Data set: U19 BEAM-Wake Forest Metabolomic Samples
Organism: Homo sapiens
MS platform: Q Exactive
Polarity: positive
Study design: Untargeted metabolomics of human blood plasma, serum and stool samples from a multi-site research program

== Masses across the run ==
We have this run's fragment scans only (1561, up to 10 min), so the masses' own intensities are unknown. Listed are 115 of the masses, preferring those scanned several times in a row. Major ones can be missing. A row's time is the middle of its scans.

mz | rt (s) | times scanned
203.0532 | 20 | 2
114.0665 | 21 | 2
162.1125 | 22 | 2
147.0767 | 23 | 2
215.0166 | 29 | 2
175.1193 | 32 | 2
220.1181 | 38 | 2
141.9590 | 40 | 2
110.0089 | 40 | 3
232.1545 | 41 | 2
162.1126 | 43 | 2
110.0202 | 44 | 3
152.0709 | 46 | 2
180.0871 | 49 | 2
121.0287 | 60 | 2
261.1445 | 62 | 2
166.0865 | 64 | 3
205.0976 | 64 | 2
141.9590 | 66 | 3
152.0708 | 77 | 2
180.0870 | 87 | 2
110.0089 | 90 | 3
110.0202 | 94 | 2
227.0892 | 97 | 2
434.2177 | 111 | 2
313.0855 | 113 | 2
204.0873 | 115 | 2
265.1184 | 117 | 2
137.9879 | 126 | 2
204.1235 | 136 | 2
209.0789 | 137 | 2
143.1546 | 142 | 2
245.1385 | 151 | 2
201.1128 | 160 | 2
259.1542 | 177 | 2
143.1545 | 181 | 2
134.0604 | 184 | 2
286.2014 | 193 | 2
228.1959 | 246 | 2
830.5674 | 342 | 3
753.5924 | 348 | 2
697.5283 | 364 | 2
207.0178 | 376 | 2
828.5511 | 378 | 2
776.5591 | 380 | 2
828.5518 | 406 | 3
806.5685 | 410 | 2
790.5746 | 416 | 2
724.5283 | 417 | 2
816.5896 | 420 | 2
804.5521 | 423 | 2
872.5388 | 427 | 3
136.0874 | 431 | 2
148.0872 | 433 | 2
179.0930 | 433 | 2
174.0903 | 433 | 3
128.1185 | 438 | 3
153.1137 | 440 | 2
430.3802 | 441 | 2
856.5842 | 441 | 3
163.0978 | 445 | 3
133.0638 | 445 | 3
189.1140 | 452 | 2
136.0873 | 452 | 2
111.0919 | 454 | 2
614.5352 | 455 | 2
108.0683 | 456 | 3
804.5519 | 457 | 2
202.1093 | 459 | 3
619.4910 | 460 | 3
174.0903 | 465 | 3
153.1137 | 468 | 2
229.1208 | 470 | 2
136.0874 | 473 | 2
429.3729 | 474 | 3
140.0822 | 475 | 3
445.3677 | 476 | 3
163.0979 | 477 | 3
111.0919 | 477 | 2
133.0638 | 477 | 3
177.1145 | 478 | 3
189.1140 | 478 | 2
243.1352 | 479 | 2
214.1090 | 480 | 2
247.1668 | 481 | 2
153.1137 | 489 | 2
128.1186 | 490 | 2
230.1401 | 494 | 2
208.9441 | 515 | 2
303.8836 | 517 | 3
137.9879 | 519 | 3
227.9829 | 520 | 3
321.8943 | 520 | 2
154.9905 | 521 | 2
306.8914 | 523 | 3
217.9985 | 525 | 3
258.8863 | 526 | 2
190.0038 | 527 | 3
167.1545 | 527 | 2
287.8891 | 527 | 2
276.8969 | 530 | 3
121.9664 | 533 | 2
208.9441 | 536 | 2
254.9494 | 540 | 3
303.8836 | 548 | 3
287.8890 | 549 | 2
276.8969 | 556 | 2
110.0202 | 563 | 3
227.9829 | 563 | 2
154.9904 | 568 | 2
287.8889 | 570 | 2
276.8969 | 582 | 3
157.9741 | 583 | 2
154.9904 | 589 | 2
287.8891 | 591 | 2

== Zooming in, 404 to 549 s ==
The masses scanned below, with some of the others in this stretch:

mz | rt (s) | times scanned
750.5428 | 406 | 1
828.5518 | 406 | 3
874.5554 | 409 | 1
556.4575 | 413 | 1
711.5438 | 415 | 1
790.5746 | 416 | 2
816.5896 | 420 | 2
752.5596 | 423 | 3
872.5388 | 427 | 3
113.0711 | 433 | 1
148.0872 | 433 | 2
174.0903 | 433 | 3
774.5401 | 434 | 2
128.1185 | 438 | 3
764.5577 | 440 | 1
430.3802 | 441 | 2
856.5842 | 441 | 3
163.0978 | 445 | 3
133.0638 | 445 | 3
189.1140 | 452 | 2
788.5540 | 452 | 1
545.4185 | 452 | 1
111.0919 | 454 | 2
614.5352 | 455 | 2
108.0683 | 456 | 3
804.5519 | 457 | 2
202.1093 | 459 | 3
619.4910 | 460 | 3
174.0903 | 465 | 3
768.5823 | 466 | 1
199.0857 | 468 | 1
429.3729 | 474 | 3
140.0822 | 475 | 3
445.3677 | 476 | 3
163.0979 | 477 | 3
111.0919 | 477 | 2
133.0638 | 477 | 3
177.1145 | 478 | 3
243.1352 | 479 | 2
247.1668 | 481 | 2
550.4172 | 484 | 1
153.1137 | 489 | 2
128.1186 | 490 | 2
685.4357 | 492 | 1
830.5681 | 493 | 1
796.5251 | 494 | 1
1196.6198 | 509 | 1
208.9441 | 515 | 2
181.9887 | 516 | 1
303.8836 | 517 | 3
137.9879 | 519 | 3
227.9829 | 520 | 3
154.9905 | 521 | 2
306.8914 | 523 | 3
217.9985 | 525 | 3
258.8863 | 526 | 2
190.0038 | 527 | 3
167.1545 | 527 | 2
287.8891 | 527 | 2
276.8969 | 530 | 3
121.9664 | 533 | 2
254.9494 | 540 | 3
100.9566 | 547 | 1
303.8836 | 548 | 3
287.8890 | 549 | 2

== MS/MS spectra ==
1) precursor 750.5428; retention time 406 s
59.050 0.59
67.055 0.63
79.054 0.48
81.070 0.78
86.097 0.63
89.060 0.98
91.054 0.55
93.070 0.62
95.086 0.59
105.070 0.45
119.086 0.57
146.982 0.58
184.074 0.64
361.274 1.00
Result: Best ion formula, uncertain: C43H77NO7P+. (p = 0.87) Class: Glycerophospholipids. A better scan would help confirm this.

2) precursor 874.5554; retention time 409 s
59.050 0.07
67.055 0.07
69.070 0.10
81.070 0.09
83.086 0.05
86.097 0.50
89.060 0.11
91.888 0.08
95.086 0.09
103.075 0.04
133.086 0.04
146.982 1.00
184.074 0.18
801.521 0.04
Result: Small ions: 95.086 C7H11+, 89.060 C4H9O2+, 86.097 C5H12N+, 81.070 C6H9+, 69.070 C5H9+.

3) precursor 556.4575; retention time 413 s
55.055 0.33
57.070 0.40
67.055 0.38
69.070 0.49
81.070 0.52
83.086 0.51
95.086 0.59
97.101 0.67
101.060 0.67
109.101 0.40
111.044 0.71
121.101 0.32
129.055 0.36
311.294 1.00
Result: Peaks explained: 311.294 C20H39O2+, 111.044 C6H7O2+, 101.060 C5H9O2+, 97.101 C7H13+, 95.086 C7H11+, 81.070 C6H9+. Likely formula C32H58O6 ([M+NH4]+, ion C32H62NO6+). (p = 0.74)

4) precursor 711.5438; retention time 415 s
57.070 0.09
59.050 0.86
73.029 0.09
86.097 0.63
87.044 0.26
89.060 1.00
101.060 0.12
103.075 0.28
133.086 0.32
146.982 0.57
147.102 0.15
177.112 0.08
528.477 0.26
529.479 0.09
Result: A weak lead: SM 33:1;O2, C38H77N2O6P, [M+Na]+. (p = 0.55)

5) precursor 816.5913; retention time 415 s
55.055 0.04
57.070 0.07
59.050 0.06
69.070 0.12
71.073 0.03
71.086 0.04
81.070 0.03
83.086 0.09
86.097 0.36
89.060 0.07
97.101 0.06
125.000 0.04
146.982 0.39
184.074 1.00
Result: Best ion formula, uncertain: C46H84NNaO7P+. (p = 0.57) Class: Glycerophospholipids.

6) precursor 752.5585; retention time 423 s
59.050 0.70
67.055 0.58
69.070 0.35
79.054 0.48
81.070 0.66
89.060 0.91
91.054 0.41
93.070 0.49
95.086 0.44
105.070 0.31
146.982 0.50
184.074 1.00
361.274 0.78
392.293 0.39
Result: Fragment formulas: 361.274 C23H37O3+, 184.074 C5H15NO4P+, 81.070 C6H9+, 59.050 C3H7O+. A weak lead: PE O-38:5, C43H78NO7P, [M+H]+. (p = 0.66)

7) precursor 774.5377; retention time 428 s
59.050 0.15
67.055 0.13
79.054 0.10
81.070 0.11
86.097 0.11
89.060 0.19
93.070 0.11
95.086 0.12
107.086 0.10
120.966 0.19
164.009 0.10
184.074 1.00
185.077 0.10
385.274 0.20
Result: Small ions: 95.086 C7H11+, 89.060 C4H9O2+, 86.097 C5H12N+, 67.055 C5H7+, 59.050 C3H7O+.

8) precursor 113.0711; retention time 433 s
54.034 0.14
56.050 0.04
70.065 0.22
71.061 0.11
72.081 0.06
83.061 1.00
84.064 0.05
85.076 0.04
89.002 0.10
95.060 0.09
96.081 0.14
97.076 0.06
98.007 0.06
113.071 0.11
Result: Precursor loses CH2O to 83.061, C2H2O to 71.061, HNCO to 70.065. Fragment formulas: 83.061 C4H7N2+, 70.065 C4H8N+. Likely formula C5H8N2O ([M+H]+, ion C5H9N2O+). (p = 0.78)

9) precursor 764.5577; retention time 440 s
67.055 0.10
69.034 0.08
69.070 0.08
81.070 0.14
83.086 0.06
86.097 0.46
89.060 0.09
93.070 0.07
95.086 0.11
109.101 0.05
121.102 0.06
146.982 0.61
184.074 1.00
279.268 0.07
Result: Best ion formula, uncertain: C42H80NNaO7P+. (p = 0.85) Class: Glycerophospholipids.

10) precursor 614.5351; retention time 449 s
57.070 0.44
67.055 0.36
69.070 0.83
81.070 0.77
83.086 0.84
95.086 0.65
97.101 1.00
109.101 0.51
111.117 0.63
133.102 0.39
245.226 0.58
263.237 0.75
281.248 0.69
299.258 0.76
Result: Peaks explained: 97.101 C7H13+, 83.086 C6H11+. Best ion formula, uncertain: C36H72NO6+. (p = 0.62)

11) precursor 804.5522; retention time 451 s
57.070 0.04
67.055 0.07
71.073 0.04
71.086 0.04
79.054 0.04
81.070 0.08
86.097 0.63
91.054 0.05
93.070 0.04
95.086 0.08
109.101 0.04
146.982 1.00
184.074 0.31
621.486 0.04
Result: Fragment formulas: 146.982 C2H5NaO4P+, 95.086 C7H11+, 86.097 C5H12N+, 81.070 C6H9+. Likely formula C44H80NO8P ([M+Na]+, ion C44H80NNaO8P+). (p = 0.76) Class: Glycerophospholipids.

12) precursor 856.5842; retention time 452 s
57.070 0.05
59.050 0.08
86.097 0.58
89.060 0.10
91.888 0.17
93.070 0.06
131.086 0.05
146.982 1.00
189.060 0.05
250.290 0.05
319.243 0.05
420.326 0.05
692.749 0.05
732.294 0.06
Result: Likely formula C48H84NO8P ([M+Na]+, ion C48H84NNaO8P+). (p = 0.81) Class: Glycerophospholipids.

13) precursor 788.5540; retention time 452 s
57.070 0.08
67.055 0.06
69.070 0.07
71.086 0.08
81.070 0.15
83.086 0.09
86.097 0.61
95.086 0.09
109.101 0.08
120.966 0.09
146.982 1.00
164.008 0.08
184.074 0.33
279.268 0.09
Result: Likely formula C44H80NO7P ([M+Na]+, ion C44H80NNaO7P+). (p = 0.89) Class: Glycerophospholipids.

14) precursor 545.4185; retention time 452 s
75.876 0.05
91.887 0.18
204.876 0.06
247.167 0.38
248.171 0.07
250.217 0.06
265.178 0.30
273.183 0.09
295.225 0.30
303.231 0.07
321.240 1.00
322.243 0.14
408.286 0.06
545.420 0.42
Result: Likely formula C32H58O5 ([M+Na]+, ion C32H58NaO5+). This ion alone may not settle the call. (p = 0.74)

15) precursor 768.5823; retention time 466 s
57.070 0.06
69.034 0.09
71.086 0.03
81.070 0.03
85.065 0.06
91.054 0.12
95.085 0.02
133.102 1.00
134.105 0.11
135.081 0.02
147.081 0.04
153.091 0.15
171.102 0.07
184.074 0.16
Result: Small ions: 171.102 C9H15O3+, 153.091 C9H13O2+, 133.102 C10H13+, 91.054 C7H7+, 69.034 C4H5O+.

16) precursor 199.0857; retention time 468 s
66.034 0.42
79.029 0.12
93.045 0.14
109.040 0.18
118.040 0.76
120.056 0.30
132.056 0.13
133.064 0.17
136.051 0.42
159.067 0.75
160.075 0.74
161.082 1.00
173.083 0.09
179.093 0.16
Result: Small ions: 159.067 C8H7N4+, 132.056 C7H6N3+, 109.040 C5H5N2O+, 93.045 C5H5N2+, 66.034 C4H4N+.

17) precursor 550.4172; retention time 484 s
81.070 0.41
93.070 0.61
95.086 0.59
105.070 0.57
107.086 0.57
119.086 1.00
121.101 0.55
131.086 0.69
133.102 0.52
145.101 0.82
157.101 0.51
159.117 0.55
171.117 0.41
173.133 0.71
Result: Small ions: 173.133 C13H17+, 145.101 C11H13+, 131.086 C10H11+, 119.086 C9H11+, 93.070 C7H9+.

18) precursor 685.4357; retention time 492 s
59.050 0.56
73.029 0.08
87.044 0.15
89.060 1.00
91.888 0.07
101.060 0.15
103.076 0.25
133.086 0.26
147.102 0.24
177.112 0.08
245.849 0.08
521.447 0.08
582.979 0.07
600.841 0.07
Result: Best ion formula, uncertain: C42H63NaO4P+. This ion alone may not settle the call.

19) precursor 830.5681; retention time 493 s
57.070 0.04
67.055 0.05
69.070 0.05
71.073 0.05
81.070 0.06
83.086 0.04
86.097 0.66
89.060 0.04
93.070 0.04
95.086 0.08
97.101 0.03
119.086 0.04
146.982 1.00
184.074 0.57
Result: Fragment formulas: 146.982 C2H5NaO4P+, 95.086 C7H11+, 86.097 C5H12N+, 81.070 C6H9+. Likely the lipid PC 38:5 (C46H82NO8P, [M+Na]+). (p = 0.80)

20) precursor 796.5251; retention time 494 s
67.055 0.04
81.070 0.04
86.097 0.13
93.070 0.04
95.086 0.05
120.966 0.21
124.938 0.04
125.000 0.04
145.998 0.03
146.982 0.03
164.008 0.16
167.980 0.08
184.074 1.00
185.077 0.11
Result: Best ion formula, uncertain: C45H76NNaO7P+. (p = 0.84) Class: Glycerophospholipids. This ion alone may not settle the call.

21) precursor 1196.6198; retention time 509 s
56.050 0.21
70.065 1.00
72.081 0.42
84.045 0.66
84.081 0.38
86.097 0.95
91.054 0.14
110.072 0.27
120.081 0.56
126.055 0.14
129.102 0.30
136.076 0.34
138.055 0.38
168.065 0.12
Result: Small ions: 120.081 C8H10N+, 86.097 C5H12N+, 84.045 C4H6NO+, 72.081 C4H10N+, 70.065 C4H8N+.

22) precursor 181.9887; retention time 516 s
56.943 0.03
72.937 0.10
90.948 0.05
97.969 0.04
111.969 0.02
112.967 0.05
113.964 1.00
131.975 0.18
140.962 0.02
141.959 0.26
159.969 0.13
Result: Reads as inorganic or metal-containing ion. (p = 0.80)

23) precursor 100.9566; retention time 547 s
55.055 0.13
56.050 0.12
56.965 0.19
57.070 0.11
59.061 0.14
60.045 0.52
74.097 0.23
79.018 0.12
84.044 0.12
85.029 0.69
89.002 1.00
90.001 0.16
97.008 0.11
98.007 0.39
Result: Not annotated.

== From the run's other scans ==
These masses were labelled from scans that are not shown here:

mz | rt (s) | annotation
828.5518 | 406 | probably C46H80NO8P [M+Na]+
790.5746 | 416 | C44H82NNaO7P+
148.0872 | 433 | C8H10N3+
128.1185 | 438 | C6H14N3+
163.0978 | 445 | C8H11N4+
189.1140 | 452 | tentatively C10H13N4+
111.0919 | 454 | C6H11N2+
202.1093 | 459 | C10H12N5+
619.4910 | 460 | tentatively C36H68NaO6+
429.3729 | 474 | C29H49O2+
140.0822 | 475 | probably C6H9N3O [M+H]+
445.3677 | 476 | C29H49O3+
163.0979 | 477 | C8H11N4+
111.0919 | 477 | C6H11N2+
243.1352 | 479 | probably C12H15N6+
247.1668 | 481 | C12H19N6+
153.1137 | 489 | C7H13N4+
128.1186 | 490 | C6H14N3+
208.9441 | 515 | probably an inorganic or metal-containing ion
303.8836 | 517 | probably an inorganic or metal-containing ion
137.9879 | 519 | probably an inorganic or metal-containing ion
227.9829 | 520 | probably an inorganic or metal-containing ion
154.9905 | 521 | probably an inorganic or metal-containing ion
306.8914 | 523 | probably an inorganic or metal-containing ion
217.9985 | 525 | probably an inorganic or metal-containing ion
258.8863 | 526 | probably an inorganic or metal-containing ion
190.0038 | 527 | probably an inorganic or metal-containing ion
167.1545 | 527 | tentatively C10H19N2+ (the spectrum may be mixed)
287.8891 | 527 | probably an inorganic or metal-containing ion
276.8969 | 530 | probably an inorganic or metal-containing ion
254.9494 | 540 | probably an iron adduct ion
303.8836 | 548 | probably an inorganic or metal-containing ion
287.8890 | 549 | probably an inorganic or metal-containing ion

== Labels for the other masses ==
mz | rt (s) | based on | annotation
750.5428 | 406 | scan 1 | tentatively C43H77NO7P+
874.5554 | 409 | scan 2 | unassigned
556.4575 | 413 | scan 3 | probably C32H58O6 [M+NH4]+
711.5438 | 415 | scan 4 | tentatively SM 33:1;O2, C38H77N2O6P [M+Na]+
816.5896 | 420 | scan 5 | tentatively C46H84NNaO7P+
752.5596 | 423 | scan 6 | tentatively PE O-38:5, C43H78NO7P [M+H]+
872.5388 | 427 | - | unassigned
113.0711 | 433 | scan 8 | probably C5H8N2O [M+H]+
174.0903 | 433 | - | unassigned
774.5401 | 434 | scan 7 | unassigned
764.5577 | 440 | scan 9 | tentatively C42H80NNaO7P+
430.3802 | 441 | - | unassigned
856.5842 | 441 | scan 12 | probably C48H84NO8P [M+Na]+
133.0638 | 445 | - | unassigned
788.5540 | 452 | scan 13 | probably C44H80NO7P [M+Na]+
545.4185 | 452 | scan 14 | probably C32H58O5 [M+Na]+
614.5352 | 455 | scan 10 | tentatively C36H72NO6+
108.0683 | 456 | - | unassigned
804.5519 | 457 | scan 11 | probably C44H80NO8P [M+Na]+
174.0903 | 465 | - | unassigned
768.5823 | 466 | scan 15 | unassigned
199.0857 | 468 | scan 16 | unassigned
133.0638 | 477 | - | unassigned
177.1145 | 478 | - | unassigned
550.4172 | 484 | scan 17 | unassigned
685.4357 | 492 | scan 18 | tentatively C42H63NaO4P+
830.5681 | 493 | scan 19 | likely PC 38:5, C46H82NO8P [M+Na]+
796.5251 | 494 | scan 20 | tentatively C45H76NNaO7P+
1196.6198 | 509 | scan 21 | unassigned
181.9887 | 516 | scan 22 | probably an inorganic or metal-containing ion
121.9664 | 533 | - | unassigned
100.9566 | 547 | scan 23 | unassigned